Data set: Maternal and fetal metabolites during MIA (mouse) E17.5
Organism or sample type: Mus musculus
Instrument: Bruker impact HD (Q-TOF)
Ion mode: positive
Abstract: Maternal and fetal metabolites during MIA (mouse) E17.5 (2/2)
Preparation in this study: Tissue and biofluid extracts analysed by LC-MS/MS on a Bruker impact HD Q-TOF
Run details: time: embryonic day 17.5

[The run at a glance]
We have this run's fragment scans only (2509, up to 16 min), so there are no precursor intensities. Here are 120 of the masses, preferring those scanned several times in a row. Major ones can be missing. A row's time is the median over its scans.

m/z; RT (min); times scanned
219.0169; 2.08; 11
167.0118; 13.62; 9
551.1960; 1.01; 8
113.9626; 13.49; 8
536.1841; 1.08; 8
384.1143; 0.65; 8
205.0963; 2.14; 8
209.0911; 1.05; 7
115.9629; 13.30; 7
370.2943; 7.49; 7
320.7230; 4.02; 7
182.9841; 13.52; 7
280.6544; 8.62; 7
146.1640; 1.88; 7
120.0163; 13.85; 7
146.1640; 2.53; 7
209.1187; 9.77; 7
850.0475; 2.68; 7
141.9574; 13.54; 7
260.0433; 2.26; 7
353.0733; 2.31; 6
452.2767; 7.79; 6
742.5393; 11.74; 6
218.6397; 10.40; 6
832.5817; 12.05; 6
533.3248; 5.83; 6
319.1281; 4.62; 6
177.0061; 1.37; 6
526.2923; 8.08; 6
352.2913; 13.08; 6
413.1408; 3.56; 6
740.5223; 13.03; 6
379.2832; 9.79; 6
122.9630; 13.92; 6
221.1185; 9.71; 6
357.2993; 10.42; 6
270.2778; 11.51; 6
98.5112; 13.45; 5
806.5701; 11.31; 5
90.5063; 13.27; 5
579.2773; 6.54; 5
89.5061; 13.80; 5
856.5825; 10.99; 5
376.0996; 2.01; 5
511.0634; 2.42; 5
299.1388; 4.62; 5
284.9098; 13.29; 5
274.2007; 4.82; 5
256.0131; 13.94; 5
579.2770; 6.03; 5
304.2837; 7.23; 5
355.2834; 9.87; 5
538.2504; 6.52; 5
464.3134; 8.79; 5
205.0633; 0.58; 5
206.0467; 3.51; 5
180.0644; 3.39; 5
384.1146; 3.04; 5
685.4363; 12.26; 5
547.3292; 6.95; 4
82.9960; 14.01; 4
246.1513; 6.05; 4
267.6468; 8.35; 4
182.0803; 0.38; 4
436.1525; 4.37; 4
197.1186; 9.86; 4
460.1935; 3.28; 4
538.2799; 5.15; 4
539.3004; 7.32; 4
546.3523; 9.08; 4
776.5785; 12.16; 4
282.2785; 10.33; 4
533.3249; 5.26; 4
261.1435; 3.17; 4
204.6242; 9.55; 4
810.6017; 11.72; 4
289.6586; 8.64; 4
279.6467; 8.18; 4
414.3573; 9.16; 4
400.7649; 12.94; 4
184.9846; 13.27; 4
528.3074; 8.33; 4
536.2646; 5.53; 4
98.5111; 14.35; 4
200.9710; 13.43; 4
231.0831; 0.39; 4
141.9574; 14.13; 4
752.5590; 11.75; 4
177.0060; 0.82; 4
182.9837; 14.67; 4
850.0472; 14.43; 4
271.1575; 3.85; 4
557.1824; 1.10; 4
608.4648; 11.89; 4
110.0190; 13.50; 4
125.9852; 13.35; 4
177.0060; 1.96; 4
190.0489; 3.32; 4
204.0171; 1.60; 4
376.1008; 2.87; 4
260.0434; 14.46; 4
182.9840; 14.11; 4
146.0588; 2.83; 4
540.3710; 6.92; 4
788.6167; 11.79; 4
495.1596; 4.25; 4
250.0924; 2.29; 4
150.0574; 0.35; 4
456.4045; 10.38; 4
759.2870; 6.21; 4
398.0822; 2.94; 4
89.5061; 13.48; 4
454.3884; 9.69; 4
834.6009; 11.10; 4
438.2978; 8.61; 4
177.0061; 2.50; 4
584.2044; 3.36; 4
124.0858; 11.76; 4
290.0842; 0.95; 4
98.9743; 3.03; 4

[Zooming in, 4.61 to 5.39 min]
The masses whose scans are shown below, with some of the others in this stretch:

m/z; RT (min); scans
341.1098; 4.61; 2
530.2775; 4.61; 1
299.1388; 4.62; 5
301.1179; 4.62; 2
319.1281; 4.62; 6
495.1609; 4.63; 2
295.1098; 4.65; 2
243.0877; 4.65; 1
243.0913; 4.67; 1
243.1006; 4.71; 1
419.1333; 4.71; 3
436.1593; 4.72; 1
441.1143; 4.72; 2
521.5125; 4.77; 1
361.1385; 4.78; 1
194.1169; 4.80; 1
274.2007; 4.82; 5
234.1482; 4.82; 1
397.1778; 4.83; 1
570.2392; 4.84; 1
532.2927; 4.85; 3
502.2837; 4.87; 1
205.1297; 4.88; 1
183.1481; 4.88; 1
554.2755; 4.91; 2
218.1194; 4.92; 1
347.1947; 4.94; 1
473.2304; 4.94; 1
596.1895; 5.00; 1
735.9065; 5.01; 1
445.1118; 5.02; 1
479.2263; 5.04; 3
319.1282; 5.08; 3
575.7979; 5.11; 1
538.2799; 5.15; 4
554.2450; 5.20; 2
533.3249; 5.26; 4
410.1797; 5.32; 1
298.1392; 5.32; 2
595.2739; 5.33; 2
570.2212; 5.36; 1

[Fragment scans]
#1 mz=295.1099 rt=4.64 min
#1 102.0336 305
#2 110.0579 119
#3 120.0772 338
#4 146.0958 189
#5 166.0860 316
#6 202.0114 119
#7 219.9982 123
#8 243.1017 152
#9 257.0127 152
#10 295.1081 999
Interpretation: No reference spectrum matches. Candidate ion formulas, none certain: C14H19N2O3S+ 0.11. Low-mass fragments fit 166.0860 C9H12NO2+, 146.0958 C10H12N+, 102.0336 C7H4N+.

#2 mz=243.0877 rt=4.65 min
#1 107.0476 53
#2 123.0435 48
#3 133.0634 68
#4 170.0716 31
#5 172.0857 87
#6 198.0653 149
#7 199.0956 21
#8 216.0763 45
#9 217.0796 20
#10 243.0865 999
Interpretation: Tentatively lumichrome, Cc1cc2nc3[nH]c(=O)[nH]c(=O)c3nc2cc1C or a related isomer (C12H10N4O2, [M+H]+). (p = 0.68).
Chance of each structure for C12H10N4O2 [M+H]+:
lumichrome, Cc1cc2nc3[nH]c(=O)[nH]c(=O)c3nc2cc1C (0.36)
9,10-dimethylbenzo[g]pteridine-2,4-dione, Cc1cccc2nc3c(=O)[nH]c(=O)nc-3n(C)c12 (0.07)
Cc1ccc(O)c(-n2cnc3c(=O)[nH]cnc32)c1 (in silico) (0.06)
other (0.51)
Peaks:
107.0476 C5H5N3+•
123.0435 C7H7O2+ loss of C5H4N4
133.0634 C9H9O+ loss of C3H2N4O
172.0857 C10H10N3+ loss of C2HNO2
198.0653 C11H8N3O+ loss of CH3NO
216.0763 C11H10N3O2+ loss of HCN
243.0865 C12H11N4O2+ precursor

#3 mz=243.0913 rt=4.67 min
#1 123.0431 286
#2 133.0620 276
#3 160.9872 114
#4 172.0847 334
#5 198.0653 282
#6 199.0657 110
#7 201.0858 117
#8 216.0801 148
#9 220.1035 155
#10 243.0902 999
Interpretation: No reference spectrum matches. Formula: undetermined. Losses from the precursor: HCN to 216.0801.

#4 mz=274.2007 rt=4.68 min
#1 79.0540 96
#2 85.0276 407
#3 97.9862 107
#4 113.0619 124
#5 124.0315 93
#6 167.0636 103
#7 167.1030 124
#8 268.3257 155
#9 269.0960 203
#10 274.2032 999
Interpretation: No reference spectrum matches. Formula: undetermined. Low-mass fragments fit 85.0276 C4H5O2+.

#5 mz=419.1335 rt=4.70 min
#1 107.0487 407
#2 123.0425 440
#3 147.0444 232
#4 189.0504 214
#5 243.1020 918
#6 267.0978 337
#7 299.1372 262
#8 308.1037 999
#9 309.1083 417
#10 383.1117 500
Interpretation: Ion formula probably C21H23O9+. Another ion of the same compound would help confirm this.

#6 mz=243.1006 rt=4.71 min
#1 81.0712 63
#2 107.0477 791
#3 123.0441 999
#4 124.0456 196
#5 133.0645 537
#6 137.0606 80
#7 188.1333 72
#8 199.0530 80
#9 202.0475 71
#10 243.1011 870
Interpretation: Composition C15H15O3+; not identified further. Possibly formed in the source. (p = 0.97).
Peaks:
107.0477 C7H7O+ loss of C8H8O2
123.0441 C7H7O2+ loss of C8H8O
133.0645 C9H9O+ loss of C6H6O2
243.1011 C15H15O3+ precursor

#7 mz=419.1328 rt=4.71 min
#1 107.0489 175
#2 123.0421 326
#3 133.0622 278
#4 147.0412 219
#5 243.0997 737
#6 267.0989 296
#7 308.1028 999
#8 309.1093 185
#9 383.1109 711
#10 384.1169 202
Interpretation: Ion C21H23O9+, likely [M+H]+ of C21H22O9; structure open. (p = 0.84).
Chance of each structure for C21H22O9 [M+H]+:
Equol 7-O-glucuronide, O=C(O)C1OC(Oc2ccc3c(c2)OCC(c2ccc(O)cc2)C3)C(O)C(O)C1O (0.18)
Equol 4'-O-glucuronide, O=C(O)C1OC(Oc2ccc(C3COc4cc(O)ccc4C3)cc2)C(O)C(O)C1O (0.03)
other (0.79)
Peaks:
107.0489 C7H7O+
243.0997 C15H15O3+ loss of C6H8O6
267.0989 C17H15O3+ loss of C4H8O6
308.1028 C19H16O4+•
309.1093 C19H17O4+ loss of C2H6O5
383.1109 C21H19O7+ loss of 2 H2O

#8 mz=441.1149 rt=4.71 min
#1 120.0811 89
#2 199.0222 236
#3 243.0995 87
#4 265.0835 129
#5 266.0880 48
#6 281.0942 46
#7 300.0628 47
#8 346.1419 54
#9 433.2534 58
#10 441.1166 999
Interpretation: Appears at about the same time as scan 7, and together they fit one molecule, C21H22O9, as [M+H]+ there and [M+Na]+ here. Going by this scan only: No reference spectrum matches. Formula: undetermined. Losses from the precursor: C6H8O6 to 265.0835.

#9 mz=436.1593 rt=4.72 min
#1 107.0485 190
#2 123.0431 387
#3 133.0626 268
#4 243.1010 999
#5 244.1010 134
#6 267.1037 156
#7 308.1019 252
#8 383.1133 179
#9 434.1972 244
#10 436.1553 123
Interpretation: Appears at about the same time as scan 7, and together they fit one molecule, C21H22O9, as [M+H]+ there and [M+NH4]+ here. The ion is then C21H26NO9+.
Chance of each structure for C21H22O9 [M+NH4]+:
Equol 7-O-glucuronide, O=C(O)C1OC(Oc2ccc3c(c2)OCC(c2ccc(O)cc2)C3)C(O)C(O)C1O (0.22)
O=C(CCc1ccccc1)c1cc(O)ccc1OC1OC(C(=O)O)C(O)C(O)C1O (0.03)
other (0.75)
Peaks:
107.0485 C7H7O+
123.0431 C7H7O2+
243.1010 C15H15O3+ loss of C6H11NO6
244.1010 C7H18NO8+ loss of C14H8O
267.1037 C20H13N+•
308.1019 C19H16O4+•
436.1553 C21H26NO9+ precursor

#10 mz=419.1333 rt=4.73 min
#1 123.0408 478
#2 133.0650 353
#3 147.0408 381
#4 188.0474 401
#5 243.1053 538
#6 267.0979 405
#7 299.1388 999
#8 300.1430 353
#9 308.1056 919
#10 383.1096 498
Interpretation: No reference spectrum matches. Formula: undetermined. Losses from the precursor: 2 H2O to 383.1096.

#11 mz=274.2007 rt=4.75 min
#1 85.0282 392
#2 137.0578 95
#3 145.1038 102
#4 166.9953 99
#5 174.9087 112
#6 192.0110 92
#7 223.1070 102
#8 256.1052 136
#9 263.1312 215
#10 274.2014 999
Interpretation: Ion formula probably C14H28NO4+.

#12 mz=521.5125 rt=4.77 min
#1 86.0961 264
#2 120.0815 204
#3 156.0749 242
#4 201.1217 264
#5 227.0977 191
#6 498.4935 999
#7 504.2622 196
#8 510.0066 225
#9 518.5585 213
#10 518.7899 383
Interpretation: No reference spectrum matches. Formula: undetermined. Low-mass fragments fit 86.0961 C5H12N+.

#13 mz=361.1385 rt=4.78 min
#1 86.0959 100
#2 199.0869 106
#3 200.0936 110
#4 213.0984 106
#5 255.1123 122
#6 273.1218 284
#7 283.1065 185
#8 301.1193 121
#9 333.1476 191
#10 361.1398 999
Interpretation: Ion formula probably C18H21N2O6+.

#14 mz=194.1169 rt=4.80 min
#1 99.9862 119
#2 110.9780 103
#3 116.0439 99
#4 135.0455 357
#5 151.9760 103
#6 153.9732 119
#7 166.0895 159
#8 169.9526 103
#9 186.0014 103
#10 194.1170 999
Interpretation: Ion formula probably C11H16NO2+.

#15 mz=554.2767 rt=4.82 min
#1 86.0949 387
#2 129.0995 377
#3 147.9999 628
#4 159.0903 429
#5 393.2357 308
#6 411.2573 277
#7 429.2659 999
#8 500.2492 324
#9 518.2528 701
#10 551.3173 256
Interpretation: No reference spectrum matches. Formula: undetermined. Losses from the precursor: 2 H2O to 518.2528. Low-mass fragments fit 159.0903 C10H11N2+.

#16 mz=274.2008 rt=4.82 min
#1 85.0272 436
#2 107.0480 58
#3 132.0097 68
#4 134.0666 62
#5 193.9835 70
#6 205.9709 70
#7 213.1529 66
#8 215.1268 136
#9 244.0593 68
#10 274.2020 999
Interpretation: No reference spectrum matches. Formula: undetermined. Losses from the precursor: C3H9N to 215.1268. Low-mass fragments fit 85.0272 C4H5O2+.

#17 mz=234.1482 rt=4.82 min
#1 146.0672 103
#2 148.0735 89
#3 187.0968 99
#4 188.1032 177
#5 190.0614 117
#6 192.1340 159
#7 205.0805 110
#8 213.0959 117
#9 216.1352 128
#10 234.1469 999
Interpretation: Ion formula probably C14H20NO2+. This spectrum alone may not be enough to confirm it.

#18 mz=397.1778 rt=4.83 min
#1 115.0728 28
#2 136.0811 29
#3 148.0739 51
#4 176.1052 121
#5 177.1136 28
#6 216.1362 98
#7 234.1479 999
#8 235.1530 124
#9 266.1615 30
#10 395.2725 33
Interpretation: Ion formula probably C19H29N2O5S+. (p = 0.81).
Peaks:
176.1052 C11H14NO+
216.1362 C14H18NO+ loss of C5H11NO4S
234.1479 C14H20NO2+ loss of C5H9NO3S

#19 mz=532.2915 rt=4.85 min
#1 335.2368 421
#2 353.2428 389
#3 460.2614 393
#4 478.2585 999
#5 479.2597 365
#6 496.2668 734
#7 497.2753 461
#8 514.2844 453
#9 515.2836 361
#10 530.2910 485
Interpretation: Ion formula probably C26H46NO8S+. A better scan would help confirm this.

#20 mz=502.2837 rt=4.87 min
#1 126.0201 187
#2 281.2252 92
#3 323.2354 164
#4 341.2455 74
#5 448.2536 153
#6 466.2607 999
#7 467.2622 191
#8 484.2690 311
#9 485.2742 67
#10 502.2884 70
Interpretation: Ion C25H44NO7S+, likely [M+H]+ of C25H43NO7S; structure open. (p = 0.97).
Chance of each structure for C25H43NO7S [M+H]+:
CC(CC(=O)NCCS(=O)(=O)O)C1CCC2C3C(O)C(O)C4CC(O)CCC4(C)C3CCC12C (in silico) (0.14)
CC(CC(=O)NCCS(=O)(=O)O)C1CCC2C3C(O)CC4CC(O)CCC4(C)C3CC(O)C12C (0.06)
other (0.80)
Peaks:
323.2354 C23H31O+
341.2455 C23H33O2+
466.2607 C25H40NO5S+ loss of 2 H2O
484.2690 C25H42NO6S+ loss of H2O

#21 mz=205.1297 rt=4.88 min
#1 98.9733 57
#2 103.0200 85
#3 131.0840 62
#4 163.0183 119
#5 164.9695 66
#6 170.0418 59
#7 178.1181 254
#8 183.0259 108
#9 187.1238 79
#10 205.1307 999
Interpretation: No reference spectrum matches. Formula: undetermined. Losses from the precursor: HCN to 178.1181.

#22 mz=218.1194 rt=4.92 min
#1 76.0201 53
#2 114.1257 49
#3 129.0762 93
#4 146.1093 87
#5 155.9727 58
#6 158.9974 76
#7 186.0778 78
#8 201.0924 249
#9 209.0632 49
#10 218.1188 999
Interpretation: Ion formula probably C10H20NO2S+. This spectrum alone may not be enough to confirm it.

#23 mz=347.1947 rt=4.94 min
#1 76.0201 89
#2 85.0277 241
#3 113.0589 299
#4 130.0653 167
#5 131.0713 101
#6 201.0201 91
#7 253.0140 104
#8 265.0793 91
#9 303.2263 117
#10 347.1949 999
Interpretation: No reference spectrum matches. Formula: undetermined. Low-mass fragments fit 130.0653 C9H8N+, 85.0277 C4H5O2+.

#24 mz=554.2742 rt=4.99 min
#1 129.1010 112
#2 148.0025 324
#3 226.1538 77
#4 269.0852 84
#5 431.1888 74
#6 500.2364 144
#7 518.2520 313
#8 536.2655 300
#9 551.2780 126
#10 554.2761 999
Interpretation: Ion formula probably C26H45NNaO8S+.

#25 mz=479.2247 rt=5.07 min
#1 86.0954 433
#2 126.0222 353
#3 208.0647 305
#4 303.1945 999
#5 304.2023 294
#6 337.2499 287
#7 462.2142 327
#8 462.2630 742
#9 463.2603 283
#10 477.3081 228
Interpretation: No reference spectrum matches. Formula: undetermined. Low-mass fragments fit 86.0954 C5H12N+.

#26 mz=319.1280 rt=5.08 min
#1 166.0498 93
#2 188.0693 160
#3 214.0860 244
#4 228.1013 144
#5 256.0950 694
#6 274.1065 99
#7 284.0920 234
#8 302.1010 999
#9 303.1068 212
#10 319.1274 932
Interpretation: Composition C16H19N2O5+; not identified further. (p = 0.98).
Peaks:
166.0498 C8H8NO3+ loss of C8H11NO2
188.0693 C11H10NO2+ loss of C5H9NO3
214.0860 C13H12NO2+ loss of C3H7NO3
228.1013 C14H14NO2+ loss of C2H5NO3
256.0950 C15H14NO3+ loss of CH5NO2
274.1065 C15H16NO4+ loss of CH3NO
302.1010 C16H16NO5+ loss of NH3
319.1274 C16H19N2O5+ precursor

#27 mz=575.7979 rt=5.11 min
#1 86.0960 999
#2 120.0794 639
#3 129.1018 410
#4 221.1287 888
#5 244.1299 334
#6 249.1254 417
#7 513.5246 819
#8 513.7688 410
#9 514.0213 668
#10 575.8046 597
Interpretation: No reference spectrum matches. Formula: undetermined. Low-mass fragments fit 129.1018 C6H13N2O+, 120.0794 C8H10N+, 86.0960 C5H12N+.

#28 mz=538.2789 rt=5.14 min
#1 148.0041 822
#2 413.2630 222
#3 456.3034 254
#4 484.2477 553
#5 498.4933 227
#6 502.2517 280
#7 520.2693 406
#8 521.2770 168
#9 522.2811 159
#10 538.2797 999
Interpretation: Composition C26H45NNaO7S+; not identified further. (p = 0.99). Likely class: Steroids and steroid derivatives.
Chance of each structure for C26H45NO7S [M+Na]+:
Taurocholic acid, CC(CCC(=O)NCCS(=O)(=O)O)C1CCC2C3C(O)CC4CC(O)CCC4(C)C3CC(O)C12C (0.07)
taurohyocholic acid, CC(CCC(=O)NCCS(=O)(=O)O)C1CCC2C3C(O)C(O)C4CC(O)CCC4(C)C3CCC12C (0.06)
other (0.87)
Peaks:
148.0041 C2H7NNaO3S+
413.2630 C24H38NaO4+ loss of C2H7NO3S
520.2693 C26H43NNaO6S+ loss of H2O
521.2770 C26H44NNaO6S+•
538.2797 C26H45NNaO7S+ precursor

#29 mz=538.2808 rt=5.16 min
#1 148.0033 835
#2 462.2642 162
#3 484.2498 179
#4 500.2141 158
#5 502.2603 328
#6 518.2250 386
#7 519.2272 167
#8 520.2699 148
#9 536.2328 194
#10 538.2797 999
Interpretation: Composition C26H45NNaO7S+; not identified further. A better scan would help confirm this.

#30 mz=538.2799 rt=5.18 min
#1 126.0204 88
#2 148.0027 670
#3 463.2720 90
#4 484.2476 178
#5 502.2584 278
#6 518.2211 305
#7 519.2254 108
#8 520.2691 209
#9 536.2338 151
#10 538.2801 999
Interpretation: Ion C26H45NNaO7S+, likely [M+Na]+ of C26H45NO7S; structure open. (p = 0.96).
Peaks:
126.0204 C2H8NO3S+
463.2720 C23H43O7S+ loss of C3H2NNa
520.2691 C26H43NNaO6S+ loss of H2O
538.2801 C26H45NNaO7S+ precursor

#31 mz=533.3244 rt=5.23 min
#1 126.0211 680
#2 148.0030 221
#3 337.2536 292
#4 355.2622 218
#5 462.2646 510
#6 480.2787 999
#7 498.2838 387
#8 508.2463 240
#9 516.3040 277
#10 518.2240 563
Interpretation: Composition C26H49N2O7S+; not identified further.

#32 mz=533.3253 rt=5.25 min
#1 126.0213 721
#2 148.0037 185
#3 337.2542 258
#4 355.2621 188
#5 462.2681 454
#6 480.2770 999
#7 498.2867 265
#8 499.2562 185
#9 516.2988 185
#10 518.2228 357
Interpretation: Tentatively taurohyocholic acid, CC(CCC(=O)NCCS(=O)(=O)O)C1CCC2C3C(O)C(O)C4CC(O)CCC4(C)C3CCC12C or a related isomer (C26H45NO7S, [M+NH4]+). (p = 0.55).
Peaks:
126.0213 C2H8NO3S+
337.2542 C21H37OS+ loss of C5H12N2O6
355.2621 C24H35O2+
480.2770 C26H42NO5S+ loss of 2 H2O + NH3
498.2867 C26H44NO6S+ loss of H2O + NH3
516.2988 C26H46NO7S+ loss of NH3

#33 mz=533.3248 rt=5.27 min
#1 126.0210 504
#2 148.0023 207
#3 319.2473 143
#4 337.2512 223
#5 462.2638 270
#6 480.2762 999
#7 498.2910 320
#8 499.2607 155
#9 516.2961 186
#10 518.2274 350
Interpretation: Tentatively taurohyocholic acid, CC(CCC(=O)NCCS(=O)(=O)O)C1CCC2C3C(O)C(O)C4CC(O)CCC4(C)C3CCC12C or a related isomer (C26H45NO7S, [M+NH4]+). A better scan would help confirm this. (p = 0.64).
Chance of each structure for C26H45NO7S [M+NH4]+:
taurohyocholic acid, CC(CCC(=O)NCCS(=O)(=O)O)C1CCC2C3C(O)C(O)C4CC(O)CCC4(C)C3CCC12C (0.31)
CC(CCC(=O)NCCS(=O)(=O)O)C1CCC2C3(O)CCC4CC(O)CCC4(C)C3CC(O)C12C (0.07)
CC(CCC(=O)NCCS(=O)(=O)O)C1CCC2(O)C3C(O)CC4CC(O)CCC4(C)C3CCC12C (0.06)
CC(CCC(=O)NCCS(=O)(=O)O)C1CCC2C3C(O)CC4CC(O)CCC4(C)C3(O)CCC12C (0.04)
other (0.52)
Peaks:
126.0210 C2H8NO3S+
319.2473 C17H35O5+
462.2638 C26H40NO4S+
480.2762 C26H42NO5S+ loss of 2 H2O + NH3
516.2961 C26H46NO7S+ loss of NH3

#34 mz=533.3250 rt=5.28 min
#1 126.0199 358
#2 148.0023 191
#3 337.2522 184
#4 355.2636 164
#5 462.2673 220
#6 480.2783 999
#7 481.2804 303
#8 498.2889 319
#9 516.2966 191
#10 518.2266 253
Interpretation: Composition C26H49N2O7S+; not identified further. A better scan would help confirm this.

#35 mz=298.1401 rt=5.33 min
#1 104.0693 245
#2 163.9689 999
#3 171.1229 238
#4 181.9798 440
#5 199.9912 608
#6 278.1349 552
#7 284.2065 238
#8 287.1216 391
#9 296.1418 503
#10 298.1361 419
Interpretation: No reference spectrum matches. Formula: undetermined. Low-mass fragments fit 171.1229 C7H15N4O+, 104.0693 C4H10NO2+.

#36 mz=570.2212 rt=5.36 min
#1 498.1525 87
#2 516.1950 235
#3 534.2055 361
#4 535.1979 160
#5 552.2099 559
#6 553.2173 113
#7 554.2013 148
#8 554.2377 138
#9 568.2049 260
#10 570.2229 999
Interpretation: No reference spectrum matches. Formula: undetermined. Losses from the precursor: H2O to 552.2099.

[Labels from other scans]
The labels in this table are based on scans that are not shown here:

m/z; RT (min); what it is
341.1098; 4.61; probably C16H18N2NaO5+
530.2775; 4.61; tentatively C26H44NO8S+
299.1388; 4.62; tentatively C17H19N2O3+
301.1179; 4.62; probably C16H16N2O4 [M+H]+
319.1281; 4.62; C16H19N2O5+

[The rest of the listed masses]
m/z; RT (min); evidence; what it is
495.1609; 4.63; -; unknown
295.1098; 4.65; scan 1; unknown
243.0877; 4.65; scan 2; tentatively lumichrome or an isomer, C12H10N4O2 [M+H]+
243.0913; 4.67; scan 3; unknown
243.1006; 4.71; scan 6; probably C15H15O3+
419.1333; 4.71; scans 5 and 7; probably C21H22O9 [M+H]+
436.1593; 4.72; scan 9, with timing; probably [M+NH4]+ of the molecule that gives 419.1333 (C21H22O9)
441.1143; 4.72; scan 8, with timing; probably [M+Na]+ of the molecule that gives 419.1333 (C21H22O9)
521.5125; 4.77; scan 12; unknown
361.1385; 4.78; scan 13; tentatively C18H21N2O6+
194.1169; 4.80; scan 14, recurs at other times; tentatively C11H16NO2+ (perhaps background, or a peak's tail)
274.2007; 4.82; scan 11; tentatively C14H28NO4+
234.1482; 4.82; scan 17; tentatively C14H20NO2+
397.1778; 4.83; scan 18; tentatively C19H29N2O5S+
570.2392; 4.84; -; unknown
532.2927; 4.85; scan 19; tentatively C26H46NO8S+
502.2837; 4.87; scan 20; probably C25H43NO7S [M+H]+
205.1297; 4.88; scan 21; unknown
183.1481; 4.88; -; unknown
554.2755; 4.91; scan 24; tentatively C26H45NNaO8S+
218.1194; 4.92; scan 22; tentatively C10H20NO2S+
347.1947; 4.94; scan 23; unknown
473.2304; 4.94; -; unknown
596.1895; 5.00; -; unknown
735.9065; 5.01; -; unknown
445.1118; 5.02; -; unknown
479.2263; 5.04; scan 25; unknown
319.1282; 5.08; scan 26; C16H19N2O5+
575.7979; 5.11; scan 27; unknown
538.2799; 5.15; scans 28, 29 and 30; probably C26H45NO7S [M+Na]+
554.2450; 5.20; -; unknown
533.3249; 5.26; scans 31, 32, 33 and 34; tentatively taurohyocholic acid or an isomer, C26H45NO7S [M+NH4]+
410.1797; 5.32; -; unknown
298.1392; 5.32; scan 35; unknown
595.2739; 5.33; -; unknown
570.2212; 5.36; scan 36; unknown

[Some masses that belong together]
- At 4.71 min, 3 masses probably come from one molecule, C21H22O9: 419.1333 [M+H]+, 441.1143 [M+Na]+ and 436.1593 [M+NH4]+.